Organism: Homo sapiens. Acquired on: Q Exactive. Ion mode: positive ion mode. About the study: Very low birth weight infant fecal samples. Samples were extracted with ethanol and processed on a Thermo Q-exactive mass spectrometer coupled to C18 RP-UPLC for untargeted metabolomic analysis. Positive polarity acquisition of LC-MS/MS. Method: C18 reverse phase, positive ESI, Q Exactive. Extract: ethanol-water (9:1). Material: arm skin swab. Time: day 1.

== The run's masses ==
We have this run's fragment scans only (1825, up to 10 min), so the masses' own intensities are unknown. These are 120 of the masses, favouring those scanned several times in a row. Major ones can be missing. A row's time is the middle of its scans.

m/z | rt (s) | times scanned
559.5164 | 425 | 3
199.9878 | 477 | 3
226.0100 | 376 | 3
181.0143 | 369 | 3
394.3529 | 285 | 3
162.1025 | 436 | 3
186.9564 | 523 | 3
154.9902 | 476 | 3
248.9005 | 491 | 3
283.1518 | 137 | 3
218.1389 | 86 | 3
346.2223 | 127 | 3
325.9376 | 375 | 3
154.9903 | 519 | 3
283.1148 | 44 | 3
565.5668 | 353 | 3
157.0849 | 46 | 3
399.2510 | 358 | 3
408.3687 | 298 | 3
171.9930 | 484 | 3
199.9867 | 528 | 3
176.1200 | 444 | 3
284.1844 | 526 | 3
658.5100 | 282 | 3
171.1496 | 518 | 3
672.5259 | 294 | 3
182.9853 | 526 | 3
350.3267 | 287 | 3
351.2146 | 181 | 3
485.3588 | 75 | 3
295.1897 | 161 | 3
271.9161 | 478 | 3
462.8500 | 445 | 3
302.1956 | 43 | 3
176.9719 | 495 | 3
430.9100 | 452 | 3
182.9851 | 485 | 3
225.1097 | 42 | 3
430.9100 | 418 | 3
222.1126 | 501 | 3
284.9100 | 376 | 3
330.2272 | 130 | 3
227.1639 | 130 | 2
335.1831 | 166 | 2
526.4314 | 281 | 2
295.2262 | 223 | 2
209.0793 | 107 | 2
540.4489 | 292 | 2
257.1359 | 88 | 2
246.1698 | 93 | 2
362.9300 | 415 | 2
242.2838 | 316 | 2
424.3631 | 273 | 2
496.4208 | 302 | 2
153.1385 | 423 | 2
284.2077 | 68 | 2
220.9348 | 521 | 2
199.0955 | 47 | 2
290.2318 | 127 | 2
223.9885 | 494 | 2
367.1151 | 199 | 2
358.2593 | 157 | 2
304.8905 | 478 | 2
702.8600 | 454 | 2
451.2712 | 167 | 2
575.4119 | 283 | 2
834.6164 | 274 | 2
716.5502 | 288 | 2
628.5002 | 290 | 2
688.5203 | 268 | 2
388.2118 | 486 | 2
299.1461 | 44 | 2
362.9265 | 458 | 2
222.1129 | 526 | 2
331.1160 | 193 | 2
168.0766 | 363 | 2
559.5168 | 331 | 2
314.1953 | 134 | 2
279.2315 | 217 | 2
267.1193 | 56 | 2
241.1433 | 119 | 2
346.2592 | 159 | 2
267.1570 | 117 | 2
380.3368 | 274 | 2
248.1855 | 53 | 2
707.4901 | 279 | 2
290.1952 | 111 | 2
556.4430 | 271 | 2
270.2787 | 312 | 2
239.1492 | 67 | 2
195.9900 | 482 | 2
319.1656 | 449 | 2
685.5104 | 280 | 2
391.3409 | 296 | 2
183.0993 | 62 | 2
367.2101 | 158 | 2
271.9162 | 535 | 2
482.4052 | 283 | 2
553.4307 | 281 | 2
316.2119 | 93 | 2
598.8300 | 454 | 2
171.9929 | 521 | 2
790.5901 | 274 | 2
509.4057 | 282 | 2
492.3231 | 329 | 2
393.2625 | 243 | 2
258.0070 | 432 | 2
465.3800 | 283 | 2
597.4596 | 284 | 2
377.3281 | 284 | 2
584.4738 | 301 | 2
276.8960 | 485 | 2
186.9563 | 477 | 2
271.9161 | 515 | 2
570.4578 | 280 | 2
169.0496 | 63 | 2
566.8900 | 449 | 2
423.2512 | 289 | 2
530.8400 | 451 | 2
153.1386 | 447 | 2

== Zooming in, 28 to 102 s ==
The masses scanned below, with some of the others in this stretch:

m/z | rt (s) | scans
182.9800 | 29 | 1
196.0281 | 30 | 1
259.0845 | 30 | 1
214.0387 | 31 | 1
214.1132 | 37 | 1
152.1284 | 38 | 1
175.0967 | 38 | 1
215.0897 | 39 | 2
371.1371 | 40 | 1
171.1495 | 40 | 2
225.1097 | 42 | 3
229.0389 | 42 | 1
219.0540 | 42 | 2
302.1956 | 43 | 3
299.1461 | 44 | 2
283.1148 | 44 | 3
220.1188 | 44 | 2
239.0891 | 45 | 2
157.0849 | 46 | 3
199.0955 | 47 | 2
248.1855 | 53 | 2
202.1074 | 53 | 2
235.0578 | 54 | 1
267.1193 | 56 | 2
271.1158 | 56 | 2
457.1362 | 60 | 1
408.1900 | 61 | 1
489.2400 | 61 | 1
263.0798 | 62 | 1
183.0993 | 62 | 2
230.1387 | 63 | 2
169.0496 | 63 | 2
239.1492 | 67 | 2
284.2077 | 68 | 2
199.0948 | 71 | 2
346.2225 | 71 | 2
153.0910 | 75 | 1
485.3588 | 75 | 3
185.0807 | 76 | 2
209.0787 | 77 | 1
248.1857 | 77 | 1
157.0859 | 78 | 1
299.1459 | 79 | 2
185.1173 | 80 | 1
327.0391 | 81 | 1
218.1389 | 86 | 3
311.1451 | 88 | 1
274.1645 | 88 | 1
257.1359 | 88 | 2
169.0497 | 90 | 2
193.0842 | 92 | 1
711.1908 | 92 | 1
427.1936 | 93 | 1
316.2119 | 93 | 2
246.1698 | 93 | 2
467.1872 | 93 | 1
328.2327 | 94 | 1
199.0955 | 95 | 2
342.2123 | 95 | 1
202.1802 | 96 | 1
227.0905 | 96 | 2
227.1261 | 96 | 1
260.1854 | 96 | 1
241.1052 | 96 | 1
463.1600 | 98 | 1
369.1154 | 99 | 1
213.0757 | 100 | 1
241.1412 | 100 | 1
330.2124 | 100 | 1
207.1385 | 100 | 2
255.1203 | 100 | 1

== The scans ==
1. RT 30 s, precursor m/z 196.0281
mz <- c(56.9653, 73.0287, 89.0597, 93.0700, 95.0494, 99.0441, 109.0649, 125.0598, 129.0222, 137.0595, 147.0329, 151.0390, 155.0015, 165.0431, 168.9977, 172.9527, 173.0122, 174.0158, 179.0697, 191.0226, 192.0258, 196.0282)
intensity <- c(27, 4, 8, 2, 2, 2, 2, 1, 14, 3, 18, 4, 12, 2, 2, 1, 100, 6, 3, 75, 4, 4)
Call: Reads as calcium adduct ion (CaC7H10NO3+).

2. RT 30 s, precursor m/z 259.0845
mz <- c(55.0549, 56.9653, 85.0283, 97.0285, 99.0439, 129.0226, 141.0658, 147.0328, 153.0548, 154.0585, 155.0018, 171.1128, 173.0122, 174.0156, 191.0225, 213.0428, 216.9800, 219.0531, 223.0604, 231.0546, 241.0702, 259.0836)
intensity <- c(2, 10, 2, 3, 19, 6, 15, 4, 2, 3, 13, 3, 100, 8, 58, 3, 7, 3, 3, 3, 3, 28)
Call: Neutral losses: C5H8 to 191.0225. Fragments with one fitting formula: 141.0658 C6H9N2O2+. No formula scored well. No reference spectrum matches.

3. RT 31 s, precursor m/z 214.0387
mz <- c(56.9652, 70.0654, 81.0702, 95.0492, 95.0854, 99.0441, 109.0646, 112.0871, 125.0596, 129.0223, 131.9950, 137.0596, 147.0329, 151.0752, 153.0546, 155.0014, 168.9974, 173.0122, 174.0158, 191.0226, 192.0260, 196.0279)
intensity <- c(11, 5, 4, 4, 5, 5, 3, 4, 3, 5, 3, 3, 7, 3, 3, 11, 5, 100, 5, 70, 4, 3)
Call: Reads as metal adduct ion.

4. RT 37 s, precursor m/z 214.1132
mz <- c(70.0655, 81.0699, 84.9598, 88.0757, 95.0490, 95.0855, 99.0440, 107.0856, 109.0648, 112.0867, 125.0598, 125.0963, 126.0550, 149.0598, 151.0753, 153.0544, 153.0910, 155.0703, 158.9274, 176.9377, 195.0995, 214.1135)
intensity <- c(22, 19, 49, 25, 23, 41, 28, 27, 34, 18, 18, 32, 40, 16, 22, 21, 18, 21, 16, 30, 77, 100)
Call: Fragments with one fitting formula: 112.0867 C5H10N3+. No formula scored well. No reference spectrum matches.

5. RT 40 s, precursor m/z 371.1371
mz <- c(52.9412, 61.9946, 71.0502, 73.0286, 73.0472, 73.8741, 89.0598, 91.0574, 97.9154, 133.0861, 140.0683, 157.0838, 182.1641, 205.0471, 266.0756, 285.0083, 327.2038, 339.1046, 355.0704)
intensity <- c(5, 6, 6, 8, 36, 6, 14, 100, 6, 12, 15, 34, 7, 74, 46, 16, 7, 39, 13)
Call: Fragments with one fitting formula: 133.0861 C6H13O3+, 89.0598 C4H9O2+, 73.0286 C3H5O2+. No formula scored well. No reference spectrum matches.

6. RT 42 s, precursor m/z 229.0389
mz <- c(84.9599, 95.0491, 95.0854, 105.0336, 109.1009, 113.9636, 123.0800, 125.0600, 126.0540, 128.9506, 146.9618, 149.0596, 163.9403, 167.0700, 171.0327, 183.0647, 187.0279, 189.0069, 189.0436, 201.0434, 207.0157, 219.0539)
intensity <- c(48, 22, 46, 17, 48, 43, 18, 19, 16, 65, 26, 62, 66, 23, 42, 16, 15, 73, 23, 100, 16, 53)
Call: Neutral losses: CO to 201.0434, C2H2O to 187.0279. Fragments with one fitting formula: 125.0600 C7H9O2+. No formula scored well. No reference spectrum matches.

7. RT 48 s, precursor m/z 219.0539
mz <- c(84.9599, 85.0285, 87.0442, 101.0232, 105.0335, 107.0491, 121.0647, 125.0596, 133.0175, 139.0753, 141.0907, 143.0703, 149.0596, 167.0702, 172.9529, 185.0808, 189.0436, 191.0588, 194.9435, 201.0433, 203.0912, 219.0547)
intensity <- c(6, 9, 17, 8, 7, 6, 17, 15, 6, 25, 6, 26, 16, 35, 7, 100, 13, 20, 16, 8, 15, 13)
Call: Neutral losses: CO to 191.0588, CH2O to 189.0436. Fragments with one fitting formula: 101.0232 C4H5O3+, 87.0442 C4H7O2+, 85.0285 C4H5O2+. No formula scored well. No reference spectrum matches.

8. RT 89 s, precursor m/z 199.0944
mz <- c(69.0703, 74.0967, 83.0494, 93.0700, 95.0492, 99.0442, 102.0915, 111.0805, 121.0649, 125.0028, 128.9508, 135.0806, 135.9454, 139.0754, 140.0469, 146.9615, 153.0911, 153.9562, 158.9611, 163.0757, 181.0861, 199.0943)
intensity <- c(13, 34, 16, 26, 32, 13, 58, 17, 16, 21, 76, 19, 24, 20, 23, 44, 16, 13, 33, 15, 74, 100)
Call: Fragments with one fitting formula: 69.0703 C5H9+. No formula scored well. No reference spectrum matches.

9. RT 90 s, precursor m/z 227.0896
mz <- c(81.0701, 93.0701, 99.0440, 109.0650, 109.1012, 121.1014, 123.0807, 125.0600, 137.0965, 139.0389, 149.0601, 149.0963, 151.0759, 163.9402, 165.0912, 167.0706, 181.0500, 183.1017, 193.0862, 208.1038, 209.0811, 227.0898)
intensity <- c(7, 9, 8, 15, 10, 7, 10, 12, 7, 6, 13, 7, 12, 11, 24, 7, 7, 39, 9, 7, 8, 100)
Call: Tentative composition C9H16NaO5+. This ion alone may not settle the call.

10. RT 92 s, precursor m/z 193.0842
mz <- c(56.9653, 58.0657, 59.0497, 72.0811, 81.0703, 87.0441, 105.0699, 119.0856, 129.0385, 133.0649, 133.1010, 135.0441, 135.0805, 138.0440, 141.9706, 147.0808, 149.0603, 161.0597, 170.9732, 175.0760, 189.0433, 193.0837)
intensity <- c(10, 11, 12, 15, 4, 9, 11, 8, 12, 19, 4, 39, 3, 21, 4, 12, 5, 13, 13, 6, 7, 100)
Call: Tentative composition C9H14NaO3+. This spectrum alone may not be enough to confirm it.

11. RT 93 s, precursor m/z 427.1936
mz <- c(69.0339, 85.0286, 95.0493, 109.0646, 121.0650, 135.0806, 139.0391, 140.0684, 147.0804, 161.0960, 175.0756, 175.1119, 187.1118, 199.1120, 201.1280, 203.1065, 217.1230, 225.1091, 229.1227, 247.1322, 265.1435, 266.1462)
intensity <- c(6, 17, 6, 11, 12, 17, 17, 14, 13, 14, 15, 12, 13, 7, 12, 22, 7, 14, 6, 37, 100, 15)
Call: Tentative composition C21H31O9+. This ion alone may not settle the call.
Peak assignments:
69.0339 C4H5O+
85.0286 C4H5O2+
95.0493 C6H7O+
109.0646 C7H9O+
121.0650 C8H9O+
135.0806 C9H11O+
139.0391 C7H7O3+
147.0804 C10H11O+
161.0960 C11H13O+
175.0756 C11H11O2+
175.1119 C12H15O+
187.1118 C13H15O+
199.1120 C14H15O+
201.1280 C14H17O+
203.1065 C13H15O2+
217.1230 C14H17O2+
229.1227 C15H17O2+ loss of C6H14O7
247.1322 C15H19O3+ loss of C6H12O6
265.1435 C15H21O4+ loss of C6H10O5

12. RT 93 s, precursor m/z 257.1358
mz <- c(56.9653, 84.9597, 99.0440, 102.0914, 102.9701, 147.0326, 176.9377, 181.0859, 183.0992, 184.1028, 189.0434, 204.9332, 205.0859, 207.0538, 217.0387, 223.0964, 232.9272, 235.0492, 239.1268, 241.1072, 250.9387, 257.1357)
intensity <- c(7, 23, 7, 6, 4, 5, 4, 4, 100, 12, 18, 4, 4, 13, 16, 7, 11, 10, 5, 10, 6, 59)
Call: Tentative composition C11H22NaO5+. This scan alone may not settle the call.

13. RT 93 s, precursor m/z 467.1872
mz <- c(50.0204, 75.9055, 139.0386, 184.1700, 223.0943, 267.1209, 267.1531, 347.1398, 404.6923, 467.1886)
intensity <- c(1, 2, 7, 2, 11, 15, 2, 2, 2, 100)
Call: Tentative composition C21H32NaO10+. This scan alone may not settle the call.
Peak assignments:
139.0386 C7H7O3+
223.0943 C10H16NaO4+
267.1209 C12H20NaO5+
467.1886 precursor

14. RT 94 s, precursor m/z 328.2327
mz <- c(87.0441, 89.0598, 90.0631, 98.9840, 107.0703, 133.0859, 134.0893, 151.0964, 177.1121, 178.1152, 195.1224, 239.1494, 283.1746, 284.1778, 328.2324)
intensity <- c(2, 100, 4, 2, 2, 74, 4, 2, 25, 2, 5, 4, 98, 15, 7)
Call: [M+NH4]+ of C14H30O7; best candidate, uncertain: CCOCCOCCOCCOCCOCCOCCO. Likely class: Organooxygen compounds.
Peak assignments:
89.0598 C4H9O2+
133.0859 C6H13O3+
177.1121 C8H17O4+
195.1224 C8H19O5+ loss of C6H15NO2
239.1494 C10H23O6+ loss of C4H11NO
283.1746 C12H27O7+ loss of C2H7N
328.2324 precursor
Ranked candidates for C14H30O7 [M+NH4]+:
CCOCCOCCOCCOCCOCCOCCO: 0.63
something else: 0.37

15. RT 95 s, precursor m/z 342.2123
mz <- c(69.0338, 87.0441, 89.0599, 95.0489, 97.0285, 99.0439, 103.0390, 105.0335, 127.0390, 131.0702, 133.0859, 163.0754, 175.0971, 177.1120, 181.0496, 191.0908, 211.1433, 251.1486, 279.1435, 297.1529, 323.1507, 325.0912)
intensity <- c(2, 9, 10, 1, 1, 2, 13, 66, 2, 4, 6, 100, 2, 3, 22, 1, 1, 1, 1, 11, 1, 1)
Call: C14H32NO8+; most likely C14H28O8 as [M+NH4]+. No structure assigned. This scan alone may not settle the call.
Peak assignments:
87.0441 C4H7O2+
89.0599 C4H9O2+
103.0390 C4H7O3+
105.0335 C7H5O+
131.0702 C6H11O3+
133.0859 C6H13O3+
163.0754 C10H11O2+
181.0496 C9H9O4+
297.1529 C12H25O8+ loss of C2H7N
Ranked candidates for C14H28O8 [M+NH4]+:
CCOC(=O)COCCOCCOCCOCCOCCO: 0.10
something else: 0.90

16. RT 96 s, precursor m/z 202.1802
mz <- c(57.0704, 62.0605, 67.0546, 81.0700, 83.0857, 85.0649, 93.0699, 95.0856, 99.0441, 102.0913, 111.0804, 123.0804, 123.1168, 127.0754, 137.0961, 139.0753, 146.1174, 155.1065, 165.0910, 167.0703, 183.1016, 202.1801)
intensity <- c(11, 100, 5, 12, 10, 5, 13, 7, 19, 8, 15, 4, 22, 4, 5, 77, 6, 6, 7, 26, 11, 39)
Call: Tentative composition C11H24NO2+.
Peak assignments:
57.0704 C4H9+ loss of C7H15NO2
67.0546 C5H7+
81.0700 C6H9+
83.0857 C6H11+ loss of C5H13NO2
85.0649 C5H9O+ loss of C6H15NO
93.0699 C7H9+
95.0856 C7H11+
99.0441 C5H7O2+
111.0804 C7H11O+
123.1168 C9H15+
202.1801 precursor

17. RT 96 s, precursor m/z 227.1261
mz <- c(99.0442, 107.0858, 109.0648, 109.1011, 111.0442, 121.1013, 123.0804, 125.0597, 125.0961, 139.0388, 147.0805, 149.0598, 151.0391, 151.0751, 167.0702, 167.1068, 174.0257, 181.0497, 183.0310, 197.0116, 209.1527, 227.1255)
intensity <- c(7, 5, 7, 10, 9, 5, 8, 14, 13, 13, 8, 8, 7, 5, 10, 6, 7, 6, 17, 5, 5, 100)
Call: Fragments with one fitting formula: 121.1013 C9H13+, 111.0442 C6H7O2+, 109.1011 C8H13+, 107.0858 C8H11+, 99.0442 C5H7O2+. No formula scored well. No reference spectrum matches.

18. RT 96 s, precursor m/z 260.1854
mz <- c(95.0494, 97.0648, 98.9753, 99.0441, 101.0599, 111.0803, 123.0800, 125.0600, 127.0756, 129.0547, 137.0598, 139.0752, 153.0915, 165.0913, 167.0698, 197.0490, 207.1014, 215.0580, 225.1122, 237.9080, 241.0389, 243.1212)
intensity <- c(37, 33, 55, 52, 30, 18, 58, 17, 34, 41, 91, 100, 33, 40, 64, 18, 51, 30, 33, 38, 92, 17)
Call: C13H26NO4+; most likely C13H22O4 as [M+NH4]+. No structure assigned. This scan alone may not settle the call.
Peak assignments:
95.0494 C6H7O+
97.0648 C6H9O+ loss of C7H17NO3
99.0441 C5H7O2+ loss of C8H19NO2
101.0599 C5H9O2+ loss of C8H17NO2
111.0803 C7H11O+ loss of C6H15NO3
123.0800 C8H11O+
125.0600 C7H9O2+
127.0756 C7H11O2+ loss of C6H15NO2
129.0547 C6H9O3+ loss of C7H17NO
137.0598 C8H9O2+
139.0752 C8H11O2+
165.0913 C10H13O2+

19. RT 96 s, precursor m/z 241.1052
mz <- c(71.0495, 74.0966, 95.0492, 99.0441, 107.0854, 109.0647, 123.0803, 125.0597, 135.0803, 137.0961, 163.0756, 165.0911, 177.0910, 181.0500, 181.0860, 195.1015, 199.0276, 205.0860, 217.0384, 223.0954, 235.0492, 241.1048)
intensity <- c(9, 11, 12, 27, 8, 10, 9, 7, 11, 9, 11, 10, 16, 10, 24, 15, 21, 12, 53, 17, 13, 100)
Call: Tentative composition C10H18NaO5+. This ion alone may not settle the call.

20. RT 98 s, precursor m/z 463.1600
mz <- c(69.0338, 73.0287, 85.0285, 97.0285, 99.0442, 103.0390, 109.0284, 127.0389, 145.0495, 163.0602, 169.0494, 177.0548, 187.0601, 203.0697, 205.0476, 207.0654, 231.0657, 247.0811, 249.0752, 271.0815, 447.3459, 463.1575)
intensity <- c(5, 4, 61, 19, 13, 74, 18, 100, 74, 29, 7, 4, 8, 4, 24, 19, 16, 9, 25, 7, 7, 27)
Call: Tentative composition C21H28NaO10+. This scan alone may not settle the call.
Peak assignments:
69.0338 C4H5O+
73.0287 C3H5O2+
85.0285 C4H5O2+
97.0285 C5H5O2+
99.0442 C5H7O2+
103.0390 C4H7O3+
109.0284 C6H5O2+
127.0389 C6H7O3+
145.0495 C6H9O4+
163.0602 C6H11O5+
169.0494 C8H9O4+
187.0601 C8H11O5+
203.0697 C12H11O3+
205.0476 C9H10NaO4+
207.0654 C11H11O4+
231.0657 C13H11O4+
247.0811 C10H15O7+
249.0752 C13H13O5+
271.0815 C12H15O7+ loss of C9H13NaO3
463.1575 precursor
Ranked candidates for C21H28O10 [M+Na]+:
COc1cc(C(O)C(CO)Oc2c(OC)cc(C(O)C(O)CO)cc2OC)ccc1O: 0.25
something else: 0.75

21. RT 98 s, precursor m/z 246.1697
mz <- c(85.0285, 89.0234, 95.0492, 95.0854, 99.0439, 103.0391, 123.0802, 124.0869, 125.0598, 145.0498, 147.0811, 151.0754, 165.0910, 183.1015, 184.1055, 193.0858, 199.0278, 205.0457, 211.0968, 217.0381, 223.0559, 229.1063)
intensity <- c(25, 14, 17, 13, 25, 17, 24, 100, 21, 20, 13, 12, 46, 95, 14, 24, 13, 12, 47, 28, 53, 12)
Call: Tentative composition C12H24NO4+.
Peak assignments:
85.0285 C4H5O2+ loss of C8H19NO2
89.0234 C3H5O3+ loss of C9H19NO
95.0492 C6H7O+
95.0854 C7H11+ loss of C5H13NO4
99.0439 C5H7O2+ loss of C7H17NO2
103.0391 C4H7O3+ loss of C8H17NO
123.0802 C8H11O+
125.0598 C7H9O2+
145.0498 C6H9O4+ loss of C6H15N
147.0811 C10H11O+
151.0754 C9H11O2+
165.0910 C10H13O2+
183.1015 C10H15O3+

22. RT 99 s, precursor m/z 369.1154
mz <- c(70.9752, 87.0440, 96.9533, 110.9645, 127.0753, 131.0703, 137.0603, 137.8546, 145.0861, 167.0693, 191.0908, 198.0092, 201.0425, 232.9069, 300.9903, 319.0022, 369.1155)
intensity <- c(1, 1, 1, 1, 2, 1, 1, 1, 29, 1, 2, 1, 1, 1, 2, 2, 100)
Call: C15H22NaO9+; most likely C15H22O9 as [M+Na]+. No structure assigned. This scan alone may not settle the call.
Peak assignments:
127.0753 C7H11O2+
145.0861 C7H13O3+
191.0908 C8H15O5+ loss of C7H7NaO4
369.1155 precursor

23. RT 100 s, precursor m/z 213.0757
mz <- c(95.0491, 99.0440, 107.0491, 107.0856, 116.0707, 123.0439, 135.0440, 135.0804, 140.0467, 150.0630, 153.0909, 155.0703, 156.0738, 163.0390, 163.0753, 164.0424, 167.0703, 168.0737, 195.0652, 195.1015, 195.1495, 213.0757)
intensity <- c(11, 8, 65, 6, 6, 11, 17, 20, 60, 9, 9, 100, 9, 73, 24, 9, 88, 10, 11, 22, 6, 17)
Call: Likely Danielone, COc1cc(C(=O)CO)cc(OC)c1O (C10H12O5, [M+H]+). Likely class: Organooxygen compounds.
Peak assignments:
95.0491 C6H7O+ loss of C4H6O4
99.0440 C5H7O2+ loss of C5H6O3
107.0491 C7H7O+ loss of C3H6O4
107.0856 C8H11+ loss of C2H2O5
123.0439 C7H7O2+ loss of C3H6O3
135.0440 C8H7O2+ methylenedioxybenzyl or methoxybenzoyl
135.0804 C9H11O+ loss of CH2O4
140.0467 C7H8O3+•
155.0703 C8H11O3+ loss of C2H2O2
163.0390 C9H7O3+
167.0703 C9H11O3+ loss of CH2O2
195.0652 C10H11O4+ loss of H2O
213.0757 precursor
Ranked candidates for C10H12O5 [M+H]+:
Danielone, COc1cc(C(=O)CO)cc(OC)c1O: 0.72
something else: 0.28

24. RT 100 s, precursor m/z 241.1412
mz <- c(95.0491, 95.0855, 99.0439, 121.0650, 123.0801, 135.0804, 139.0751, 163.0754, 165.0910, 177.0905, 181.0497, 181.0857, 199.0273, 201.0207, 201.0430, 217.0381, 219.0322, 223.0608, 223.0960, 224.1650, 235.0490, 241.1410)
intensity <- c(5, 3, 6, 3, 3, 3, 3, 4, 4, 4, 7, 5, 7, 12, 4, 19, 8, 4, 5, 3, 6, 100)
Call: Ion formula C11H22NaO4+; adduct and structure open. This ion alone may not settle the call.

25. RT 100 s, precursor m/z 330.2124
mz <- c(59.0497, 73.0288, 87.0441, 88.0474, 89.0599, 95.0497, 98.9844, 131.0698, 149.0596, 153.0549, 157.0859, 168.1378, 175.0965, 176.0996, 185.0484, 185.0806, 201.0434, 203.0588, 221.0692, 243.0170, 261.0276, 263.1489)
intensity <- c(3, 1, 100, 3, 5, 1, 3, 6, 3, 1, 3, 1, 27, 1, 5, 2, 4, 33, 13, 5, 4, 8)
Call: Tentative composition C13H32NO8+. This ion alone may not settle the call.
Peak assignments:
87.0441 C4H7O2+
89.0599 C4H9O2+
131.0698 C6H11O3+
175.0965 C8H15O4+
263.1489 C12H23O6+

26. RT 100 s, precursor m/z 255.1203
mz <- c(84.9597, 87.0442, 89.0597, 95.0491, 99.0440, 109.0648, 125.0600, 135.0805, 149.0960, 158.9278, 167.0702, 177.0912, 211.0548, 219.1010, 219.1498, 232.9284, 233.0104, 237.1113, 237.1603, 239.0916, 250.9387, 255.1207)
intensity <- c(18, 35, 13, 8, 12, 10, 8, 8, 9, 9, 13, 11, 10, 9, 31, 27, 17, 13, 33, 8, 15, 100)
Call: Fragments with one fitting formula: 89.0597 C4H9O2+, 87.0442 C4H7O2+. No formula scored well. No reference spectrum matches.

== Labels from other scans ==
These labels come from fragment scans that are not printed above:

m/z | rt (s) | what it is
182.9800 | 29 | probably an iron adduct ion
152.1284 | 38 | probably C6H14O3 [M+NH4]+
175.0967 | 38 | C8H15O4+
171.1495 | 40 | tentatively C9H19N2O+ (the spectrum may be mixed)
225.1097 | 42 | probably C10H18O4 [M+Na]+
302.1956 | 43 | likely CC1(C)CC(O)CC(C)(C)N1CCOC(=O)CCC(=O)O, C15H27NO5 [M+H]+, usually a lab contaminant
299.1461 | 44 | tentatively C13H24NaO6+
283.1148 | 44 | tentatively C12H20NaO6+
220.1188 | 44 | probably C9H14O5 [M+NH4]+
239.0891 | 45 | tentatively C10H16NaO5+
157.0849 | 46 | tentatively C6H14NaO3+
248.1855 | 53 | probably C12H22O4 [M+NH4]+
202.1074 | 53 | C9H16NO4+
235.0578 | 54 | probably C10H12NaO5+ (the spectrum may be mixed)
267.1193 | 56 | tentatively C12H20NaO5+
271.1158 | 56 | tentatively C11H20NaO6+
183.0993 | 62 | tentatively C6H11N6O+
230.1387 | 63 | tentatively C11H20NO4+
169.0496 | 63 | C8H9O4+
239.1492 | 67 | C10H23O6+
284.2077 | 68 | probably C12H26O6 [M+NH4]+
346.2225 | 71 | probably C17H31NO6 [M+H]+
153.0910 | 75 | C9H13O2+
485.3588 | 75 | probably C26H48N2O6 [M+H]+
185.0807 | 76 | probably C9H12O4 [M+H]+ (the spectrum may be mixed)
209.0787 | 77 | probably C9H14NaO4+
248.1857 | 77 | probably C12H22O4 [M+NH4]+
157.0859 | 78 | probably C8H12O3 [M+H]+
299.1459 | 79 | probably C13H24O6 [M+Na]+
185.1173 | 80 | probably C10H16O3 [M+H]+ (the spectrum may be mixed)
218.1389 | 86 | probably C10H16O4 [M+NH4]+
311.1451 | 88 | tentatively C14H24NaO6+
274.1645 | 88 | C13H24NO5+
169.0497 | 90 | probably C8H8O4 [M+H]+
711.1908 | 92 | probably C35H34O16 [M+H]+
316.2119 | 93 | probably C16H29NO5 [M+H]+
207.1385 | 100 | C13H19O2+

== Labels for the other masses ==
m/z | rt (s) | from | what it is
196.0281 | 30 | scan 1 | probably a calcium adduct ion
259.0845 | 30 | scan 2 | not assigned
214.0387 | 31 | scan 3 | probably a metal adduct ion
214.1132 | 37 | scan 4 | not assigned
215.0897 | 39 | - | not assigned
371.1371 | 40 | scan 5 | not assigned
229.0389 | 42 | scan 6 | not assigned
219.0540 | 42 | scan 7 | not assigned
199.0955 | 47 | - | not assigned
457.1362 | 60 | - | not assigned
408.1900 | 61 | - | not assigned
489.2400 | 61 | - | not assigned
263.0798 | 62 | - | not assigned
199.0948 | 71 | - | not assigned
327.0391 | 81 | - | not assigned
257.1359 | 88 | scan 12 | tentatively C11H22NaO5+
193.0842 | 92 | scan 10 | tentatively C9H14NaO3+
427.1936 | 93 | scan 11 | tentatively C21H31O9+
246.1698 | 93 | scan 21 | tentatively C12H24NO4+
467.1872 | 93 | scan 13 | tentatively C21H32NaO10+
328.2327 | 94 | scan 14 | tentatively CCOCCOCCOCCOCCOCCOCCO, C14H30O7 [M+NH4]+, usually a lab contaminant
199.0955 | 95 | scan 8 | not assigned
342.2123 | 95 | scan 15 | probably C14H28O8 [M+NH4]+
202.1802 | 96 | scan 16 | tentatively C11H24NO2+
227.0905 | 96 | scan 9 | tentatively C9H16NaO5+
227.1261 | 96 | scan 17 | not assigned
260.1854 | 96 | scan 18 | probably C13H22O4 [M+NH4]+
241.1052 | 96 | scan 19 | tentatively C10H18NaO5+
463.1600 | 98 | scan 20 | tentatively C21H28NaO10+
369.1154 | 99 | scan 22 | probably C15H22O9 [M+Na]+
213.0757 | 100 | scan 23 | likely Danielone, C10H12O5 [M+H]+
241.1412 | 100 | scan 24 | probably C11H22NaO4+
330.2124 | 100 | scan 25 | tentatively C13H32NO8+
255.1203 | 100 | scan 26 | not assigned